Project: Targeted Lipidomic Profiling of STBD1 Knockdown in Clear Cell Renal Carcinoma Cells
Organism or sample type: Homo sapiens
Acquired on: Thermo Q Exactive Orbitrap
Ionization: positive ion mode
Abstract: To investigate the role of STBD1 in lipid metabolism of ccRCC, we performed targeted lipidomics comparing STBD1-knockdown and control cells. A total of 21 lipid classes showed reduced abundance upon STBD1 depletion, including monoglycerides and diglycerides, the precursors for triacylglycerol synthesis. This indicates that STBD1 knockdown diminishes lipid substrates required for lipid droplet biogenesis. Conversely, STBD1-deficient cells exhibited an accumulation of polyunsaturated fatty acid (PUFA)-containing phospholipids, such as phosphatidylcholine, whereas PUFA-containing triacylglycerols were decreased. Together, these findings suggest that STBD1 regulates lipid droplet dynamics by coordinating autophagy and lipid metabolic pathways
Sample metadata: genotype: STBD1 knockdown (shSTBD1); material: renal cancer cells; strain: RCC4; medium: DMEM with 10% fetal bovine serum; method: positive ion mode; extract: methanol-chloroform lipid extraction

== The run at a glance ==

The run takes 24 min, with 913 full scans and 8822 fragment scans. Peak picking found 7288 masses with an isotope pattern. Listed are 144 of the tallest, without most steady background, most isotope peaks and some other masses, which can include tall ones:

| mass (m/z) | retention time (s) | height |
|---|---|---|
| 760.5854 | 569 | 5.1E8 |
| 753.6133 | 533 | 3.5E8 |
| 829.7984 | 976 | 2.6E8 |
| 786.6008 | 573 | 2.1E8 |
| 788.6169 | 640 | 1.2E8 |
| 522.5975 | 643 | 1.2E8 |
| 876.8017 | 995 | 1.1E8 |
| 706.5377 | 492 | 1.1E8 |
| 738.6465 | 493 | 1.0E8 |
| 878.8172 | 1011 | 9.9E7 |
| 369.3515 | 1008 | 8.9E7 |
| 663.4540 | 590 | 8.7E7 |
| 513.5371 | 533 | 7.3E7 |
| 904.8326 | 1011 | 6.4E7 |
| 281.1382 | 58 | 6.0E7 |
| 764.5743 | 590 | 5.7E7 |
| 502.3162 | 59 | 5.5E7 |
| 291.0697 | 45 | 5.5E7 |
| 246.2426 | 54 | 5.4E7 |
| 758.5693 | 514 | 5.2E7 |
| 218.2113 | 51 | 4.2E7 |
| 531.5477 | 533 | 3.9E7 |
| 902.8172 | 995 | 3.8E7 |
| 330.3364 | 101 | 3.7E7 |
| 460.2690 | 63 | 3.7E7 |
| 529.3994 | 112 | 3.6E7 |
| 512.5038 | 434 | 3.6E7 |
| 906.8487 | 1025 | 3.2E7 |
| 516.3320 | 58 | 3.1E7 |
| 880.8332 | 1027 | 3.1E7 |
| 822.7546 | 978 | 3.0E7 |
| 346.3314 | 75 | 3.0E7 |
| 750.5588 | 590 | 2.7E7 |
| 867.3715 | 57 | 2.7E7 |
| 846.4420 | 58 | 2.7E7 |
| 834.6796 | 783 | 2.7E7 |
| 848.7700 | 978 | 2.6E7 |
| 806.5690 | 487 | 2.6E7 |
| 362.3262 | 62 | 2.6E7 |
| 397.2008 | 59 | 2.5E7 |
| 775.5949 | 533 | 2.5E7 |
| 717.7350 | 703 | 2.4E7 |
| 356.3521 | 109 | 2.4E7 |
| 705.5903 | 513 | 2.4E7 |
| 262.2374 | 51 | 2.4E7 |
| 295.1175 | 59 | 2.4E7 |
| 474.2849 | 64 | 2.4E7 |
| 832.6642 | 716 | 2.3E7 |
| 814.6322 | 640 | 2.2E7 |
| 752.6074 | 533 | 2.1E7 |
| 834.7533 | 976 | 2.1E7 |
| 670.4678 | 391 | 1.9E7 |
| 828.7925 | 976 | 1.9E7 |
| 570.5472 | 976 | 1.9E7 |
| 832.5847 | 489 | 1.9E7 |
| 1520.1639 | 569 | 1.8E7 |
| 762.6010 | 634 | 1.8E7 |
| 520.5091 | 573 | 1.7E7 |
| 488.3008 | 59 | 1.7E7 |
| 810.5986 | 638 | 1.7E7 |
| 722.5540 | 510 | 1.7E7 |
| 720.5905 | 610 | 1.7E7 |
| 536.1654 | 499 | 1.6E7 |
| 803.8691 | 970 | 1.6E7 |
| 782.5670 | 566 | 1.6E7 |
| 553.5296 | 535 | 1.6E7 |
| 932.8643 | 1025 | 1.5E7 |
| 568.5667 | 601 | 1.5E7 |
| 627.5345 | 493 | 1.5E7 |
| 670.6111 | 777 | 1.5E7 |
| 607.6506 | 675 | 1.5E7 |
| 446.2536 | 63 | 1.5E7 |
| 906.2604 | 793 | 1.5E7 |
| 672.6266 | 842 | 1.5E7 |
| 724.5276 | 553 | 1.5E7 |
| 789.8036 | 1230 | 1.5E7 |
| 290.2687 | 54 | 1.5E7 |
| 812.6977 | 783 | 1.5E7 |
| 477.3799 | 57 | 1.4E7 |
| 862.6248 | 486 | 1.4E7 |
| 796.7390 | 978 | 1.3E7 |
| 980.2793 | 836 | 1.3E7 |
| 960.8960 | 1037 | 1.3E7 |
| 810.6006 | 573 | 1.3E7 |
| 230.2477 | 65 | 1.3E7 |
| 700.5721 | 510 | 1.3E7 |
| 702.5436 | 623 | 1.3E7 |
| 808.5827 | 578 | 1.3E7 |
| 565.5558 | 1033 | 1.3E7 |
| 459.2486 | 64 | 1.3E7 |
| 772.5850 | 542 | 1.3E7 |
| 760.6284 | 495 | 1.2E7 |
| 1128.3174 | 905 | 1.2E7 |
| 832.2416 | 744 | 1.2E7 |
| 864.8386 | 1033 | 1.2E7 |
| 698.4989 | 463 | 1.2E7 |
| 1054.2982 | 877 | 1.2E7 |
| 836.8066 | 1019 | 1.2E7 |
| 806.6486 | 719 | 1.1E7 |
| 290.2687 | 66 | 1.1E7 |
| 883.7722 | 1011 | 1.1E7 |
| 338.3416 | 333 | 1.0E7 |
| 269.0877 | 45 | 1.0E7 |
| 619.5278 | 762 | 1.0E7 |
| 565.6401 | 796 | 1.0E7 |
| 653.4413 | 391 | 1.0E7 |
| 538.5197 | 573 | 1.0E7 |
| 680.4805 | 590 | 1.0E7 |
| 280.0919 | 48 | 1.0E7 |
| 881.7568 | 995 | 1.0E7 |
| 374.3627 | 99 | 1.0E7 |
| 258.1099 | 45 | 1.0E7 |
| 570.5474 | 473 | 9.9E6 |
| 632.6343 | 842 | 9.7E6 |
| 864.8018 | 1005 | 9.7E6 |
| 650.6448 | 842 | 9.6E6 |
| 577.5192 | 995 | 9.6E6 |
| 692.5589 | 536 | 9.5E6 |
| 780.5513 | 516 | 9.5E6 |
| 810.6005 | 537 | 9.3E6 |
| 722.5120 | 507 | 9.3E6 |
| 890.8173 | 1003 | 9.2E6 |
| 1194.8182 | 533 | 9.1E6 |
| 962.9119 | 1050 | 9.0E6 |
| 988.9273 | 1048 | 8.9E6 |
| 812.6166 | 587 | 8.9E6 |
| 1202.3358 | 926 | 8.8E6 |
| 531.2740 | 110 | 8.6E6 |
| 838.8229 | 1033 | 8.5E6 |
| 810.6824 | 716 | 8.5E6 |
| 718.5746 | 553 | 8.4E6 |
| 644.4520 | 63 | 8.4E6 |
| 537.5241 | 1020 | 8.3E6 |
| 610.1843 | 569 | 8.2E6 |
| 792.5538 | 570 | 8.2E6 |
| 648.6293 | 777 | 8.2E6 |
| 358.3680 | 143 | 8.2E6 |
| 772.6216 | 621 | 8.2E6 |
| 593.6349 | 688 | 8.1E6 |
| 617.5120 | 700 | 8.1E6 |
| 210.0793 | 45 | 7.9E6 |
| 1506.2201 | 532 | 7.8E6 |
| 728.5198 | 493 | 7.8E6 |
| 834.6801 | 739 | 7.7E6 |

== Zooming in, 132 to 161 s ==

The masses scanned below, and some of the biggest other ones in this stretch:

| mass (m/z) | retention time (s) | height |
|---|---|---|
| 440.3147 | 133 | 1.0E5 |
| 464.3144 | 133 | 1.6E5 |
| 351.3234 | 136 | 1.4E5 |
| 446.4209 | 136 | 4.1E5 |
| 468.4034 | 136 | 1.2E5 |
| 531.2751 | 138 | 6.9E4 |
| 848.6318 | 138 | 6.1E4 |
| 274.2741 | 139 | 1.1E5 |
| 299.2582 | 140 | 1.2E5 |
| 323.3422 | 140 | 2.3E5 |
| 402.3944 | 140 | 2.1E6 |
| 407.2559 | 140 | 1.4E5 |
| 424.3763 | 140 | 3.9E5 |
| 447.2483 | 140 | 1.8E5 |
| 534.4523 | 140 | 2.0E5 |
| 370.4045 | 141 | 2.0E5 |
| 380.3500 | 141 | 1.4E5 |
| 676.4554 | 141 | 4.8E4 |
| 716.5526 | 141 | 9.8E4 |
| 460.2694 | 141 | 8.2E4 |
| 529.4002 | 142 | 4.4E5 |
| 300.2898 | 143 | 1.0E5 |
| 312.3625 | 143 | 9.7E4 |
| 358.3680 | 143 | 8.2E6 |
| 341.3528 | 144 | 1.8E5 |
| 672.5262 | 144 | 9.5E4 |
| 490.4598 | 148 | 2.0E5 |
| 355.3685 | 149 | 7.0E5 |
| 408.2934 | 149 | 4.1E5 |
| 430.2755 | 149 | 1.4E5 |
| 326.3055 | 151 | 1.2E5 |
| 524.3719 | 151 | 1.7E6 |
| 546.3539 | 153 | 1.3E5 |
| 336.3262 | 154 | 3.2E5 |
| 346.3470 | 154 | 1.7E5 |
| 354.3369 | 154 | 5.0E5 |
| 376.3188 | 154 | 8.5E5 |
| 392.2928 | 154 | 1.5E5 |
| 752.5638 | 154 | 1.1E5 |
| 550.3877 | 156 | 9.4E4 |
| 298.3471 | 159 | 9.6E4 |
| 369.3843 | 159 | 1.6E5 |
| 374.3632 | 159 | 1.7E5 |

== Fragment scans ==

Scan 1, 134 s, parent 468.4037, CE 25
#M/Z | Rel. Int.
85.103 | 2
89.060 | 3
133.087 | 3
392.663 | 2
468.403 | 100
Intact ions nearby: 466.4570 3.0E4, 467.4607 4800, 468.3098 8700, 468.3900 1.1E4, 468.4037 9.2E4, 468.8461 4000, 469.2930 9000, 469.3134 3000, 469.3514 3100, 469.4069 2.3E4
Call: Tentatively CCCCCCCCCCCCCCCCCCN(CCOCCO)CCOCCO or a related isomer (C26H55NO4, [M+Na]+). This ion alone may not settle the call.

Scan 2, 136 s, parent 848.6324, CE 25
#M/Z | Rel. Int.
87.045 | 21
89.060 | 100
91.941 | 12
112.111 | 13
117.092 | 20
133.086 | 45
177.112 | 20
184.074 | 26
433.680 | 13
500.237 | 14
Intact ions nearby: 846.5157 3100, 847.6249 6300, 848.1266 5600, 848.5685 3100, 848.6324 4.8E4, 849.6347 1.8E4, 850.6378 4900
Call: Likely formula C42H86O15 ([M+NH4]+, ion C42H90NO15+). Likely class: Organooxygen compounds. A better scan would help confirm this.
Peak formulas, by exact mass:
- 177.112 = C8H17O4+
- 133.086 = C6H13O3+
- 117.092 = C6H13O2+
- 89.060 = C4H9O2+
- 87.045 = C4H7O2+
Chance of each structure for C42H86O15 [M+NH4]+:
- 0.34 CCCCCCCCCCCCCCOCCOCCOCCOCCOCCOCCOCCOCCOCCOCCOCCOCCOCCOCCO
- 0.66 none of these

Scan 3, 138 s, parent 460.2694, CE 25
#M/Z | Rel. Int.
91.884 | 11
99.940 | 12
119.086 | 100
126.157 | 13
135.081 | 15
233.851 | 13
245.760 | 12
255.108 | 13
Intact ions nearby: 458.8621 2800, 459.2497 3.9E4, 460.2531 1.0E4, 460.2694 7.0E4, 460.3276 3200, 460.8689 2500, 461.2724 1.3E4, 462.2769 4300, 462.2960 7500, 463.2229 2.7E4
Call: Best ion formula, uncertain: C26H38NO6+. A better scan would help confirm this.
Peak formulas, by exact mass:
- 135.081 = C9H11O+
- 119.086 = C9H11+

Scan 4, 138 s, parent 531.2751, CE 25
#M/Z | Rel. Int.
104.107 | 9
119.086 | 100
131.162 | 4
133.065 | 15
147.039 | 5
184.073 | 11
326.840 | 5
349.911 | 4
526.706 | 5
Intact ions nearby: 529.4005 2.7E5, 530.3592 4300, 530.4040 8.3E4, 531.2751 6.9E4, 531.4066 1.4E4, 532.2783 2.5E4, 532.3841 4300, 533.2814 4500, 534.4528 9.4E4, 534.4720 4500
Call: Low-mass fragments fit 119.086 C9H11+, 104.107 C5H14NO+. No formula scored well. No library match.

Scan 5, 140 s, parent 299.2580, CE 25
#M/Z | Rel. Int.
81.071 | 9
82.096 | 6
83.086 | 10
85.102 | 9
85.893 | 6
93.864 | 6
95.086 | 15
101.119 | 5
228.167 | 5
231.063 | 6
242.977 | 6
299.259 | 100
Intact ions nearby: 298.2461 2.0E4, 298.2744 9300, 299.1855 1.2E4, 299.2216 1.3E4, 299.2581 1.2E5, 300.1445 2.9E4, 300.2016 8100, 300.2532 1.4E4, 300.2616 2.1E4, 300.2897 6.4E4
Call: The ion is C18H35O3+. Possibly formed in the source.
Peak formulas, by exact mass:
- 299.259 = C18H35O3+ precursor
- 95.086 = C7H11+
- 85.102 = C6H13+
- 83.086 = C6H11+
- 81.071 = C6H9+

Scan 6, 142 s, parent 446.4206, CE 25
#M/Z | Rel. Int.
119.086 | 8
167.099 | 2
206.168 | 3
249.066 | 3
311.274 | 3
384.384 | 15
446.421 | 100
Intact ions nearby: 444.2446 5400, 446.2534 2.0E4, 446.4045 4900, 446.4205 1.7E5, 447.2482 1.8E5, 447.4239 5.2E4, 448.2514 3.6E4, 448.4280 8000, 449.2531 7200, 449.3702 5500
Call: Appears at about the same time as scan 1, and together they fit one molecule, C26H55NO4, as [M+Na]+ there and [M+H]+ here. The ion is then C26H56NO4+.

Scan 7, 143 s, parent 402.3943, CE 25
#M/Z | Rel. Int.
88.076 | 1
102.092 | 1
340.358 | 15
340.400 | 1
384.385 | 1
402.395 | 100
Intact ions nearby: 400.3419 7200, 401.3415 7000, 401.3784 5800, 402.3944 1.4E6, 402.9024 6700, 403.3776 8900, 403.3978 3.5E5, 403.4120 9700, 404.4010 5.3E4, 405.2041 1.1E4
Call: The ion is C24H52NO3+.

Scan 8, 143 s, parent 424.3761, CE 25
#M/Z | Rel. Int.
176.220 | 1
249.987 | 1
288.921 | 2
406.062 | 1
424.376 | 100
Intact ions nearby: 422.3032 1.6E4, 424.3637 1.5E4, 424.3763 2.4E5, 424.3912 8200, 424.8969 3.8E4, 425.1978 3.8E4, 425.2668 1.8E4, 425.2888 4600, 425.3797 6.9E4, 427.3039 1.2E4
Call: The ion is C24H51NNaO3+. This ion alone may not settle the call.

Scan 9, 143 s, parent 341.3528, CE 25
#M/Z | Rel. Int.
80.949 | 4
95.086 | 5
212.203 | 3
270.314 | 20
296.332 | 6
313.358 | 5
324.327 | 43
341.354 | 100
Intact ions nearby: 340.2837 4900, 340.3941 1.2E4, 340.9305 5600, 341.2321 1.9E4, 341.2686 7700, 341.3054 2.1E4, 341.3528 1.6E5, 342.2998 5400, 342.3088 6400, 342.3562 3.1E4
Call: Likely formula C21H44N2O ([M+H]+, ion C21H45N2O+).
Peak formulas, by exact mass:
- 341.354 = C21H45N2O+ precursor
- 324.327 = C21H42NO+ (NH3 lost)
- 296.332 = C20H42N+ (CH3NO lost)
- 95.086 = C7H11+
Chance of each structure for C21H44N2O [M+H]+:
- 0.12 CCCCCCCCCCCCCCCCCCNC(=O)C(C)N (in silico)
- 0.08 3-amino-N-octadecylpropanamide, CCCCCCCCCCCCCCCCCCNC(=O)CCN
- 0.80 none of these

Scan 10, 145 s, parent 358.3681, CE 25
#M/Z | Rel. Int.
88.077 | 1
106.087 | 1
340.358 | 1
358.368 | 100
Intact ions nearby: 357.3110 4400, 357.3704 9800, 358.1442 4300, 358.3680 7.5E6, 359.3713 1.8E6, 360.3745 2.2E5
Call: The ion is C22H48NO2+.
Peak formulas, by exact mass:
- 358.368 = C22H48NO2+ precursor
- 340.358 = C22H46NO+ (H2O lost)

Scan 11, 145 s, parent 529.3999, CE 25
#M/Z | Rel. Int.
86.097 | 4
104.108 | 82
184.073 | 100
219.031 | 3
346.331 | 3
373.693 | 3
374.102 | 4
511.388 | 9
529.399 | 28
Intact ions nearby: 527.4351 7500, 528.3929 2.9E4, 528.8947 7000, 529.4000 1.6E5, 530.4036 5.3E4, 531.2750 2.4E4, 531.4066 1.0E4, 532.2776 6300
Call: Tentative formulas, best first: C32H53N2O4+, score 0.94. Top candidate: [M+H]+ of C32H52N2O4. Assuming C32H53N2O4+: peaks explained: 104.108 C5H14NO+, 86.097 C5H12N+. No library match.

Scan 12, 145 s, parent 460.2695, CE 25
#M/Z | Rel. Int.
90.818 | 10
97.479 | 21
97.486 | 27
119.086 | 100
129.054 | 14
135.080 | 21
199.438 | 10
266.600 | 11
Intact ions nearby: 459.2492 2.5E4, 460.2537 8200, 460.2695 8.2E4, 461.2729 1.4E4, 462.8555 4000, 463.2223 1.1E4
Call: Best ion formula, uncertain: C26H38NO6+. A better scan would help confirm this.
Peak formulas, by exact mass:
- 135.080 = C9H11O+
- 119.086 = C9H11+

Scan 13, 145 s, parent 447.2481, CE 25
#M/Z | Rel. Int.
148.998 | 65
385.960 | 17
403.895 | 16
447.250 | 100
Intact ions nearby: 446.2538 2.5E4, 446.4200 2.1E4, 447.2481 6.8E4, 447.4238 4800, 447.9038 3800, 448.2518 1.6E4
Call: Best ion formula, uncertain: C20H41NaO7P+.
Peak formulas, by exact mass:
- 447.250 = C20H41NaO7P+ precursor
- 148.998 = C2H7NaO4P+
Chance of each structure for C20H41O7P [M+Na]+:
- 0.11 COP(=O)(OC)OCC(OCCC(C)CCCC(C)CCCC(C)C)C(=O)O
- 0.89 none of these

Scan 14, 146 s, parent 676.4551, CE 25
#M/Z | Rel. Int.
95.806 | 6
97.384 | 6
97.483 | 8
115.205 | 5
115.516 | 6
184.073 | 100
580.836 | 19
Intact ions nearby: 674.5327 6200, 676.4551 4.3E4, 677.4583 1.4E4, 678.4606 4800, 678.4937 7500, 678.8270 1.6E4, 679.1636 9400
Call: Best ion formula, uncertain: C35H67NO9P+. A better scan would help confirm this.
Peak formulas, by exact mass:
- 184.073 = C5H15NO4P+

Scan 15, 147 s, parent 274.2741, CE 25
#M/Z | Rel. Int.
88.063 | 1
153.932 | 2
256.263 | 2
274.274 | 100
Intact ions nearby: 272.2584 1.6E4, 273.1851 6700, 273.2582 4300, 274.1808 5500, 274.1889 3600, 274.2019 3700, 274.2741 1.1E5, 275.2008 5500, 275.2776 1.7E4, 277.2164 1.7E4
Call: Best ion formula, uncertain: C16H36NO2+. A better scan would help confirm this.

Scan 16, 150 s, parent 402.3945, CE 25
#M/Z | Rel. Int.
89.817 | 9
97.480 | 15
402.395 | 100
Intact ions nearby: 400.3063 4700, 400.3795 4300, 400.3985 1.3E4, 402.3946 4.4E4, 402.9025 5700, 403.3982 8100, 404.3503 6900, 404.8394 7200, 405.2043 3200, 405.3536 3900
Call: Best ion formula, uncertain: C24H52NO3+. A better scan would help confirm this.

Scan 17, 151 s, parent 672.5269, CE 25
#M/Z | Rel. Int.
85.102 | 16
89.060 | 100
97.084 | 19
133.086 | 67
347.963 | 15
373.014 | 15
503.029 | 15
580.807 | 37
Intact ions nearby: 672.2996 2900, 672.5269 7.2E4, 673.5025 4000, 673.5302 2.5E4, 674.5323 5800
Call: Best ion formula, uncertain: C34H74NO11+.
Peak formulas, by exact mass:
- 133.086 = C6H13O3+
- 89.060 = C4H9O2+
- 85.102 = C6H13+
Chance of each structure for C34H70O11 [M+NH4]+:
- 0.22 CCCCCCCCCCCCCCOCCOCCOCCOCCOCCOCCOCCOCCOCCOCCO
- 0.03 CCCCCCCCOCCOCCOCCOCCOCCOCCOCCOCCOCCOCCOCCCCCC
- 0.75 none of these

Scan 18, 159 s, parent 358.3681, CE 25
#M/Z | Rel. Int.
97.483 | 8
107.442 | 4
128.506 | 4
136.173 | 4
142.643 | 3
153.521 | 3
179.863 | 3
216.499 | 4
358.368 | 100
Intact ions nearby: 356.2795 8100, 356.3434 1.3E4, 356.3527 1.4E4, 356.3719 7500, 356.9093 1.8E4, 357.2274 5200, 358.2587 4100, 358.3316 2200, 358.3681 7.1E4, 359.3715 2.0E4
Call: The ion is C22H48NO2+. A better scan would help confirm this.

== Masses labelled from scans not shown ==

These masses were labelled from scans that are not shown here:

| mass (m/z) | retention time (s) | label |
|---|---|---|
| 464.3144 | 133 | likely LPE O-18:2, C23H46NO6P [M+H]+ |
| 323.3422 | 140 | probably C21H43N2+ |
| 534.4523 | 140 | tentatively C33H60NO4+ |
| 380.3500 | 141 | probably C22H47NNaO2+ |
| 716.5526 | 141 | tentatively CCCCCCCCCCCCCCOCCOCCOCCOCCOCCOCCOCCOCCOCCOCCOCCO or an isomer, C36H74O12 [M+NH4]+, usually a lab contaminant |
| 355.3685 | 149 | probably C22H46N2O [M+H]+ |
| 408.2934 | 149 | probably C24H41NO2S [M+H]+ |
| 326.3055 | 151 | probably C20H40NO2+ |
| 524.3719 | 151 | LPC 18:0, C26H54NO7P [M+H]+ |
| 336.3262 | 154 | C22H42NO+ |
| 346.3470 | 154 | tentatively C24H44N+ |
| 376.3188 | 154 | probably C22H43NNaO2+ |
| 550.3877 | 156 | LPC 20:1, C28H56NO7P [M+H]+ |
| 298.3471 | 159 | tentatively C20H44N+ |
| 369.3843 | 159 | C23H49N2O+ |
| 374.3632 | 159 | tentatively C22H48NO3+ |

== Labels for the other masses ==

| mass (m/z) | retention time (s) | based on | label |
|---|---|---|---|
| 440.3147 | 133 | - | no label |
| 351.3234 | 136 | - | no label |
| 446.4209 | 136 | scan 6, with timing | probably [M+H]+ of the molecule that gives 468.4034 (tentatively CCCCCCCCCCCCCCCCCCN(CCOCCO)CCOCCO or an isomer), usually a lab contaminant |
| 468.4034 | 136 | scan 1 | tentatively CCCCCCCCCCCCCCCCCCN(CCOCCO)CCOCCO or an isomer, C26H55NO4 [M+Na]+, usually a lab contaminant |
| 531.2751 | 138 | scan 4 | no label |
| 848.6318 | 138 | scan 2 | probably C42H86O15 [M+NH4]+ |
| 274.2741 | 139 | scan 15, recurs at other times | tentatively C16H36NO2+ (perhaps background, or a peak's tail) |
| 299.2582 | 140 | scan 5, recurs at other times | C18H35O3+ (perhaps background, or a peak's tail) |
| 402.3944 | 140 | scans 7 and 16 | probably C24H52NO3+ |
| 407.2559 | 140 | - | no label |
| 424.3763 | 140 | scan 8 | probably C24H51NNaO3+ |
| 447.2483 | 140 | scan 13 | tentatively C20H41NaO7P+ |
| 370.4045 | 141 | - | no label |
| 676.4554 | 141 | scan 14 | tentatively C35H67NO9P+ |
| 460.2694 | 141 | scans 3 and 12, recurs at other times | tentatively C26H38NO6+ (perhaps background, or a peak's tail) |
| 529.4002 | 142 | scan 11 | no label |
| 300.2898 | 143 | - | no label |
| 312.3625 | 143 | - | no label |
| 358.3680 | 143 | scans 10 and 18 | C22H48NO2+ |
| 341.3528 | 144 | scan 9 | probably C21H44N2O [M+H]+ |
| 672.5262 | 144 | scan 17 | tentatively C34H74NO11+ |
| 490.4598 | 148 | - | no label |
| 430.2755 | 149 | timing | probably [M+Na]+ of the molecule that gives 408.2934 (C24H41NO2S) |
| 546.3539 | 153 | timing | probably [M+Na]+ of the molecule that gives 524.3719 (LPC 18:0) |
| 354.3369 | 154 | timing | probably [M+H]+ of the molecule that gives 376.3188 (C22H43NO2) |
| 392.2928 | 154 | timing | probably [M+K]+ of the molecule that gives 376.3188 (C22H43NO2) |
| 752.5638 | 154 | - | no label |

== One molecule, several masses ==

- At 136 s, 2 masses probably come from one molecule, tentatively CCCCCCCCCCCCCCCCCCN(CCOCCO)CCOCCO or an isomer (C26H55NO4), usually a lab contaminant: 468.4034 [M+Na]+ and 446.4209 [M+H]+.
- At 149 s, 2 masses probably come from one molecule, C24H41NO2S: 408.2934 [M+H]+ and 430.2755 [M+Na]+.
- At 151 s, 2 masses probably come from one molecule, LPC 18:0 (C26H54NO7P): 524.3719 [M+H]+ and 546.3539 [M+Na]+.
- At 154 s, 3 masses probably come from one molecule, C22H43NO2: 376.3188 [M+Na]+, 354.3369 [M+H]+ and 392.2928 [M+K]+.